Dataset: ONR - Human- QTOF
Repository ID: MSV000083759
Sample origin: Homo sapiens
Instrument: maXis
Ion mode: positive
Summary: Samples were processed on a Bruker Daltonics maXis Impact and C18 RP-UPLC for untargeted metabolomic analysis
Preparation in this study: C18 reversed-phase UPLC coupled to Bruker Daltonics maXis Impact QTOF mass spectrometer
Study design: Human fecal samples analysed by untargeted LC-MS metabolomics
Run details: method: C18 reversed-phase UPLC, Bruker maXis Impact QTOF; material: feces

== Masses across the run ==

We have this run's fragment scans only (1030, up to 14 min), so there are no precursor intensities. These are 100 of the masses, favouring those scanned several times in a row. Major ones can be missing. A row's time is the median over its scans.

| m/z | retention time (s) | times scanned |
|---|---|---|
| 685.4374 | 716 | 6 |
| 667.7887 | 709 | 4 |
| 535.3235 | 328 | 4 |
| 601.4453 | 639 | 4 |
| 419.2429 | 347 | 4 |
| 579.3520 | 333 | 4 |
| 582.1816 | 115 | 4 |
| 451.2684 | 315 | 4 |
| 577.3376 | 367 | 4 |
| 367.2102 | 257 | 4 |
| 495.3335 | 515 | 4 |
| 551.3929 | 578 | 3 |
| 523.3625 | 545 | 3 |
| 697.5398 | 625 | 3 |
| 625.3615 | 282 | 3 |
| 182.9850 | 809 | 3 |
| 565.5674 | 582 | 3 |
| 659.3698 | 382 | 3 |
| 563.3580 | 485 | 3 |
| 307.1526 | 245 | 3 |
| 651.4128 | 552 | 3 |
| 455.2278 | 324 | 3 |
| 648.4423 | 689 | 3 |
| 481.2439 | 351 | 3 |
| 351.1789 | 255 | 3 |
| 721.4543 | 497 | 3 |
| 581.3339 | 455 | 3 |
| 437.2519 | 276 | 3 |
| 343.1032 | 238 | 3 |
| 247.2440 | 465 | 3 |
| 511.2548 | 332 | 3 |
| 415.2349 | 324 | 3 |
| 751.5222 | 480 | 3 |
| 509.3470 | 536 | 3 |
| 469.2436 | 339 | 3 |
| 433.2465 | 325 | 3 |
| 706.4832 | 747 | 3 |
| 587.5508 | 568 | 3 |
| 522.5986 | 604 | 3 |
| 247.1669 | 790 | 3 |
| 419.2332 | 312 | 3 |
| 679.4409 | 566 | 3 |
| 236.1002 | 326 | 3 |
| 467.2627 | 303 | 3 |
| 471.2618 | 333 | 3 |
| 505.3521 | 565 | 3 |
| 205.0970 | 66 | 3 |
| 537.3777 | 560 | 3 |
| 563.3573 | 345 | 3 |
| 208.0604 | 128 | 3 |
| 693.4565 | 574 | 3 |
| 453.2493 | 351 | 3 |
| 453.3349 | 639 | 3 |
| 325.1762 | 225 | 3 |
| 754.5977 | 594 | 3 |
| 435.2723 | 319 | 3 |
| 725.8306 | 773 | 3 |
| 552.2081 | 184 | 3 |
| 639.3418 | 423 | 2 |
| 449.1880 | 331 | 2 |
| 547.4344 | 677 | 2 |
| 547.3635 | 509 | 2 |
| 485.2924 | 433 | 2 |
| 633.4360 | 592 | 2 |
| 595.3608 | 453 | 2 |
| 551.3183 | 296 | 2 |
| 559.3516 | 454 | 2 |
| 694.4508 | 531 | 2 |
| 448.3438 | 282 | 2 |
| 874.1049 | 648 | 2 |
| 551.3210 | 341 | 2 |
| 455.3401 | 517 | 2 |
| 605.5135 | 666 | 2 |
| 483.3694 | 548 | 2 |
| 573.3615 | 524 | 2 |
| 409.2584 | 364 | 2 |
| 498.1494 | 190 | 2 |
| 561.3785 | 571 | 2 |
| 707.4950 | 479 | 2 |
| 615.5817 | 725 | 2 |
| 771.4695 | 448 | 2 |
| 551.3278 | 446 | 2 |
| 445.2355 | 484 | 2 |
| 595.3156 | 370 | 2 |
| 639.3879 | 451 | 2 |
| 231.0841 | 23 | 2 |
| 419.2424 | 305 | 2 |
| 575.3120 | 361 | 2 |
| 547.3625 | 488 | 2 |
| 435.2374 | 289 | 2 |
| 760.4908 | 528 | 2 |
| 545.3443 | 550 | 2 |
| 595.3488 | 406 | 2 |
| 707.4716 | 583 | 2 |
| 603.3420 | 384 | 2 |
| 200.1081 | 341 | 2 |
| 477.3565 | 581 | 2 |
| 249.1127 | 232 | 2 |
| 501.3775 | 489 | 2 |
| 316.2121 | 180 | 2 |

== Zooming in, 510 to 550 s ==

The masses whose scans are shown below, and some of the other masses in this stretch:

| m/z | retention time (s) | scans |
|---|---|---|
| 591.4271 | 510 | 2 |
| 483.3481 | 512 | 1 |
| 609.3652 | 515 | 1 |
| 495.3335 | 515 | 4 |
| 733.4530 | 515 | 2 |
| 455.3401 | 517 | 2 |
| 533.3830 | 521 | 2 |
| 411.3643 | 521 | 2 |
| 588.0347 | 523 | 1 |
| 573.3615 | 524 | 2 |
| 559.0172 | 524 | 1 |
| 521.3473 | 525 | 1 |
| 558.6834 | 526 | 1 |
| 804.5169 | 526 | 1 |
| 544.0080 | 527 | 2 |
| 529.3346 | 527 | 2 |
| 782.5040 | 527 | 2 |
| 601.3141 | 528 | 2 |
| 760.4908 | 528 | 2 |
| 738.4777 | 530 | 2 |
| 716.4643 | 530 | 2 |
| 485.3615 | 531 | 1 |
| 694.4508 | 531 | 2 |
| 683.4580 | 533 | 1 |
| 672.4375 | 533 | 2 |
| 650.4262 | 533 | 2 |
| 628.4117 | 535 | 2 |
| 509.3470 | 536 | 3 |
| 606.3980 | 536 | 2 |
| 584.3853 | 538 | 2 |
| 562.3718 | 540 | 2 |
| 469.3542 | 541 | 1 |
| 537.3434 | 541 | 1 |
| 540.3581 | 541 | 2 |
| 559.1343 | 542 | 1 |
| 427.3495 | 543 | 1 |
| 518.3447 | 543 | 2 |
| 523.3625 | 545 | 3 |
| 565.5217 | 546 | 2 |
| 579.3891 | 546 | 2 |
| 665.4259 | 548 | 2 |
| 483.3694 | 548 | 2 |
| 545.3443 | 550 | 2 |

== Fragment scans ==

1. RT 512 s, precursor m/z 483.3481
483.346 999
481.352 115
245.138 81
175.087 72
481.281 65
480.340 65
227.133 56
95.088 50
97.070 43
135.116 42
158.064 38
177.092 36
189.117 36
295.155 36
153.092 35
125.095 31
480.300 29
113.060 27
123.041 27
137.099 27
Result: Ion formula probably C31H47O4+. A better scan would help confirm this.

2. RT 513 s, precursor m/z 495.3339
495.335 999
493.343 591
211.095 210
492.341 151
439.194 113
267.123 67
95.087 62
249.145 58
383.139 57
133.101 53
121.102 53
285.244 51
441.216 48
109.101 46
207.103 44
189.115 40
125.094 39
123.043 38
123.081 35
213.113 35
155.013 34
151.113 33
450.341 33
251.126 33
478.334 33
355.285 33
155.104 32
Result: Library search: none. No formula scored well. Low-mass fragments fit 121.102 C9H13+, 95.087 C7H11+.

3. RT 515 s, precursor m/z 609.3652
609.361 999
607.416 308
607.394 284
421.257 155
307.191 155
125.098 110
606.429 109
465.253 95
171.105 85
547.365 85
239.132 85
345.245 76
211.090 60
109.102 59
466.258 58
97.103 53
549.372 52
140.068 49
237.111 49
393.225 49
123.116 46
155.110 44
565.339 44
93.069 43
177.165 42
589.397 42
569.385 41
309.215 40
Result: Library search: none. No formula scored well. Low-mass fragments fit 109.102 C8H13+, 97.103 C7H13+.

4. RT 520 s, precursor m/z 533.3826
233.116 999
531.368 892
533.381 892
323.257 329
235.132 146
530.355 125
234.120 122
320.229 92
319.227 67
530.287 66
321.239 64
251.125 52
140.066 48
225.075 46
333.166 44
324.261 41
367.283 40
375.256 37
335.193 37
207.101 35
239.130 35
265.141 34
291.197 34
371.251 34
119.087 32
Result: Ion formula probably C30H54NaO6+.
Assigned peaks: m/z 251.125 C12H20NaO4+ | m/z 321.239 C18H34NaO3+ | m/z 333.166 C17H26NaO5+ | m/z 533.381 C30H54NaO6+ precursor

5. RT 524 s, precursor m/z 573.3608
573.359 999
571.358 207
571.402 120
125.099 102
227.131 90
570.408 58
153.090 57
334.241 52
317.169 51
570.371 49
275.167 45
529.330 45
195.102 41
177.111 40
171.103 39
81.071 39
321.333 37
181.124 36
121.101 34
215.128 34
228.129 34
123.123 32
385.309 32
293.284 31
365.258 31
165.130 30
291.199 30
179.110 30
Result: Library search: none. No formula scored well. Low-mass fragments fit 165.130 C11H17O+, 81.071 C6H9+.

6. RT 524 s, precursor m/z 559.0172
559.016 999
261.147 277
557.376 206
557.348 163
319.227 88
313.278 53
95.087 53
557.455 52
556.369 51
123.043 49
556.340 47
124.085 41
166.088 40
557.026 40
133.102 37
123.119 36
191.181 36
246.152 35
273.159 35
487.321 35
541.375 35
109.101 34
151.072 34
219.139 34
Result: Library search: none. No formula scored well. Low-mass fragments fit 123.119 C9H15+, 95.087 C7H11+.

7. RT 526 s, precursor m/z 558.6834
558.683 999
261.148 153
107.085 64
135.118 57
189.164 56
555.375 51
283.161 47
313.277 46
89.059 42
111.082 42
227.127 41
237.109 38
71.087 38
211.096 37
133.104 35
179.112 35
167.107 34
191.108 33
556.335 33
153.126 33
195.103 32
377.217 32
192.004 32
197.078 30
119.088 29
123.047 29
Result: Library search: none. No formula scored well. Low-mass fragments fit 89.059 C4H9O2+, 71.087 C5H11+.

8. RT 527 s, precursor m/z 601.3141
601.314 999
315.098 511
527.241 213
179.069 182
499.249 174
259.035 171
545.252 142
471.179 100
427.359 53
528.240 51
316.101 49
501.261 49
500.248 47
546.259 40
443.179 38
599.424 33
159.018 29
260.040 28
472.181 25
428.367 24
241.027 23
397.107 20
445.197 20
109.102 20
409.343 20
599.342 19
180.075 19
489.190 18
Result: C28H51NaO10P+; most likely C28H51O10P as [M+Na]+. No structure assigned. A better scan would help confirm this.
Assigned peaks: m/z 159.018 C4H9NaO3P+ | m/z 427.359 C27H48NaO2+ | m/z 443.179 C19H33NaO8P+ | m/z 471.179 C20H33NaO9P+ | m/z 527.241 C24H41NaO9P+ (C4H10O lost) | m/z 545.252 C24H43NaO10P+ (C4H8 lost) | m/z 601.314 C28H51NaO10P+ precursor

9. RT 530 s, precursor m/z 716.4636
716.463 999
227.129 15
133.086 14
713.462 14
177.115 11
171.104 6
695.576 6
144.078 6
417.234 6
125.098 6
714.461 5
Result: Ion formula probably C34H70NO12S+.
Assigned peaks: m/z 125.098 C8H13O+ | m/z 133.086 C6H13O3+ | m/z 171.104 C9H15O3+ | m/z 227.129 C12H19O4+ | m/z 417.234 C17H37O11+

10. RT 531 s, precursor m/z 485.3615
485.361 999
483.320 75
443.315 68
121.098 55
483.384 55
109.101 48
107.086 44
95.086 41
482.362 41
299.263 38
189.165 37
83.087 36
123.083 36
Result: C29H50NaO4+; most likely C29H50O4 as [M+Na]+. No structure assigned. Likely class: Prenol lipids. Another ion of the same compound would help confirm this.
Assigned peaks: m/z 83.087 C6H11+ | m/z 95.086 C7H11+ | m/z 107.086 C8H11+ | m/z 123.083 C8H11O+ | m/z 189.165 C14H21+ | m/z 443.315 C26H44NaO4+ (C3H6 lost) | m/z 485.361 C29H50NaO4+ precursor

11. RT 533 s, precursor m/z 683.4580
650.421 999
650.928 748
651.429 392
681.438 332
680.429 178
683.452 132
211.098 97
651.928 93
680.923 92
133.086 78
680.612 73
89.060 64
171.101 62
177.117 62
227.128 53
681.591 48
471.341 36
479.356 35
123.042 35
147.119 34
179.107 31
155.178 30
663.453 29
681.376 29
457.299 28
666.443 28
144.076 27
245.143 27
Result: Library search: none. No formula scored well. Mass differences fit CH4O to 651.429. Low-mass fragments fit 89.060 C4H9O2+.

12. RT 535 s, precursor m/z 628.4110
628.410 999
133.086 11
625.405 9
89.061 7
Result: C30H62NO10S+; most likely C30H58O10S as [M+NH4]+. No structure assigned.
Assigned peaks: m/z 89.061 C4H9O2+ | m/z 133.086 C6H13O3+ | m/z 628.410 C30H62NO10S+ precursor
Structure candidates for C30H58O10S [M+NH4]+, most likely first: CCCCCCCCC=CCCCCCCCCOCCOCCOCCOCCOCCOC(=O)CS(=O)(=O)O (39%) | other (61%)

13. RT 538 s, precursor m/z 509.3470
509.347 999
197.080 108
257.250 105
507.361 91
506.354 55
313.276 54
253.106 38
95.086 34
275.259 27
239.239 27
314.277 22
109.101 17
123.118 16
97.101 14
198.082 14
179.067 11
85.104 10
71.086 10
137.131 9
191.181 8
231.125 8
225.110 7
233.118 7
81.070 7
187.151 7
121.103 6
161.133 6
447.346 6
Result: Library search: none. No formula scored well. Low-mass fragments fit 123.118 C9H15+, 121.103 C9H13+, 97.101 C7H13+, 71.086 C5H11+.

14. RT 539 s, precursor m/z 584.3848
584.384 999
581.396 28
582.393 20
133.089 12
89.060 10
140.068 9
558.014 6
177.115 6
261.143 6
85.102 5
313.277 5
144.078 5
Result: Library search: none. No formula scored well. Low-mass fragments fit 89.060 C4H9O2+, 85.102 C6H13+.

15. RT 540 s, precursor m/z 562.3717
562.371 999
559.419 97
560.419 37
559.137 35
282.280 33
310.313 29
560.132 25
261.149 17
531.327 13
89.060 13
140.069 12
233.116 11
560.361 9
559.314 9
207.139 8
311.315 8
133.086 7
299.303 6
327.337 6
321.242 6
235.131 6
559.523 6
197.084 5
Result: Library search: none. No formula scored well. Mass differences fit CH5N to 531.327. Low-mass fragments fit 89.060 C4H9O2+.

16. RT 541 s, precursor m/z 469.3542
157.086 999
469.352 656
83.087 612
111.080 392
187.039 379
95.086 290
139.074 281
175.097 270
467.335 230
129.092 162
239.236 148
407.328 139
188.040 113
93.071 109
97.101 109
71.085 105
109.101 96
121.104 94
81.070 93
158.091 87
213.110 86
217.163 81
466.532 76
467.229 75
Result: Ion formula probably C27H49O6+.
Assigned peaks: m/z 71.085 C5H11+ | m/z 81.070 C6H9+ | m/z 83.087 C6H11+ | m/z 93.071 C7H9+ | m/z 95.086 C7H11+ | m/z 97.101 C7H13+ | m/z 109.101 C8H13+ | m/z 111.080 C7H11O+ | m/z 129.092 C7H13O2+ | m/z 139.074 C8H11O2+ | m/z 157.086 C8H13O3+ | m/z 175.097 C8H15O4+ | m/z 213.110 C11H17O4+ | m/z 239.236 C16H31O+ | m/z 469.352 C27H49O6+ precursor

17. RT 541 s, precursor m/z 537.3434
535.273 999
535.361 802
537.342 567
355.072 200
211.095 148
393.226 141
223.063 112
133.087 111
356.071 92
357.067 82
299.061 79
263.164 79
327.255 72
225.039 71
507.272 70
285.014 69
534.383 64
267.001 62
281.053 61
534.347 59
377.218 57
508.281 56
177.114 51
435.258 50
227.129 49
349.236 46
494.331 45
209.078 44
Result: Ion formula probably C28H50NaO8+. Another ion of the same compound would help confirm this.

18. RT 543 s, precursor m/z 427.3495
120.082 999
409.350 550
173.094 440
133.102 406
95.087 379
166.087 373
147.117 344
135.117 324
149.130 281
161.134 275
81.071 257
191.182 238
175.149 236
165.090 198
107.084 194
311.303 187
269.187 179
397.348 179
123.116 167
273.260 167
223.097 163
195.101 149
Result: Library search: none. No formula scored well. Low-mass fragments fit 95.087 C7H11+, 81.071 C6H9+.

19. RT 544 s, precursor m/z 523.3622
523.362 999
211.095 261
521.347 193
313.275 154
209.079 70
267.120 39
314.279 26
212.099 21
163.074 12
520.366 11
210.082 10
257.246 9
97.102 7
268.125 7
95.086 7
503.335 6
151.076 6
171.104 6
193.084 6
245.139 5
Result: Ion formula probably C28H52NaO7+.
Assigned peaks: m/z 209.079 C9H14NaO4+ | m/z 313.275 C19H37O3+ | m/z 523.362 C28H52NaO7+ precursor

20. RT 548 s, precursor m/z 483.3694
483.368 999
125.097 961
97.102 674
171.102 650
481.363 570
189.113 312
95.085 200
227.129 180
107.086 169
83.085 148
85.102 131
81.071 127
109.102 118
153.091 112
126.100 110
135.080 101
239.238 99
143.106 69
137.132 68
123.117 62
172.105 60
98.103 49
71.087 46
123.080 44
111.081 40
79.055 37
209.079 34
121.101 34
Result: Ion formula probably C28H51O6+. Another ion of the same compound would help confirm this.
Assigned peaks: m/z 71.087 C5H11+ | m/z 81.071 C6H9+ | m/z 83.085 C6H11+ | m/z 85.102 C6H13+ | m/z 95.085 C7H11+ | m/z 97.102 C7H13+ | m/z 107.086 C8H11+ | m/z 109.102 C8H13+ | m/z 111.081 C7H11O+ | m/z 123.080 C8H11O+ | m/z 123.117 C9H15+ | m/z 125.097 C8H13O+ | m/z 135.080 C9H11O+ | m/z 137.132 C10H17+ | m/z 143.106 C8H15O2+ | m/z 153.091 C9H13O2+ | m/z 171.102 C9H15O3+ | m/z 189.113 C9H17O4+ | m/z 227.129 C12H19O4+ | m/z 239.238 C16H31O+

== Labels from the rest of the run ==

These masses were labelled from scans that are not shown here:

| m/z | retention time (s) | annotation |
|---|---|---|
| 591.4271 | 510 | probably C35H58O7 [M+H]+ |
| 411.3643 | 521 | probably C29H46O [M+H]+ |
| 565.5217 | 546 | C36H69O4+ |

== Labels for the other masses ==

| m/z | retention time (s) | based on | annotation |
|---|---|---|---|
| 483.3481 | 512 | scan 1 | tentatively C31H47O4+ |
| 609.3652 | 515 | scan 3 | unlabelled |
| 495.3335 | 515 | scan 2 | unlabelled |
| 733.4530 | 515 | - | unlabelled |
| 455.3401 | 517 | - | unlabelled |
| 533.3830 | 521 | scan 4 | tentatively C30H54NaO6+ |
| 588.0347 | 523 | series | likely a PEG-type polymer or detergent, in a series 44.026 Da apart in neutral mass |
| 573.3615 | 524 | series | likely a PEG-type polymer or detergent, in a series 44.026 Da apart in neutral mass |
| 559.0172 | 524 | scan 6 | unlabelled |
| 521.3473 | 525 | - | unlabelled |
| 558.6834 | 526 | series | likely a PEG-type polymer or detergent, in a series 44.026 Da apart in neutral mass |
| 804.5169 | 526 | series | likely a PEG-type polymer or detergent, in a series 44.026 Da apart in neutral mass |
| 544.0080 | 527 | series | likely a PEG-type polymer or detergent, in a series 44.026 Da apart in neutral mass |
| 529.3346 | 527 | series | likely a PEG-type polymer or detergent, in a series 44.026 Da apart in neutral mass |
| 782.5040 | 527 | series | likely a PEG-type polymer or detergent, in a series 44.026 Da apart in neutral mass |
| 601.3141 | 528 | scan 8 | probably C28H51O10P [M+Na]+ |
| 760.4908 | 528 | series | likely a PEG-type polymer or detergent, in a series 44.026 Da apart in neutral mass |
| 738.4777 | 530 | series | likely a PEG-type polymer or detergent, in a series 44.026 Da apart in neutral mass |
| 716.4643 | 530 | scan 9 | tentatively C34H70NO12S+, in a PEG-type series, so probably a contaminant |
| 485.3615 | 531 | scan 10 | probably C29H50O4 [M+Na]+ |
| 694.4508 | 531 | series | likely a PEG-type polymer or detergent, in a series 44.026 Da apart in neutral mass |
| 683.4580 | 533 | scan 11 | unlabelled |
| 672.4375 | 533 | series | likely a PEG-type polymer or detergent, in a series 44.026 Da apart in neutral mass |
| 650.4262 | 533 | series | likely a PEG-type polymer or detergent, in a series 44.026 Da apart in neutral mass |
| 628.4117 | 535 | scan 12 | probably C30H58O10S [M+NH4]+, in a PEG-type series, so probably a contaminant |
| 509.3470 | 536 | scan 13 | unlabelled |
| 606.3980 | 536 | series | likely a PEG-type polymer or detergent, in a series 44.026 Da apart in neutral mass |
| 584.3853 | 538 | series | likely a PEG-type polymer or detergent, in a series 44.026 Da apart in neutral mass |
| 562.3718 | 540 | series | likely a PEG-type polymer or detergent, in a series 44.026 Da apart in neutral mass |
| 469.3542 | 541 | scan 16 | tentatively C27H49O6+ |
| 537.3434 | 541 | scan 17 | tentatively C28H50NaO8+ |
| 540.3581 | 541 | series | likely a PEG-type polymer or detergent, in a series 44.026 Da apart in neutral mass |
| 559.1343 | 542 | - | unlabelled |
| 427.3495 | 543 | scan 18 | unlabelled |
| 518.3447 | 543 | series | likely a PEG-type polymer or detergent, in a series 44.026 Da apart in neutral mass |
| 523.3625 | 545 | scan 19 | tentatively C28H52NaO7+ |
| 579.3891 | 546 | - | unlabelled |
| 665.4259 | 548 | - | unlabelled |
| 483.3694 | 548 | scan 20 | tentatively C28H51O6+ |
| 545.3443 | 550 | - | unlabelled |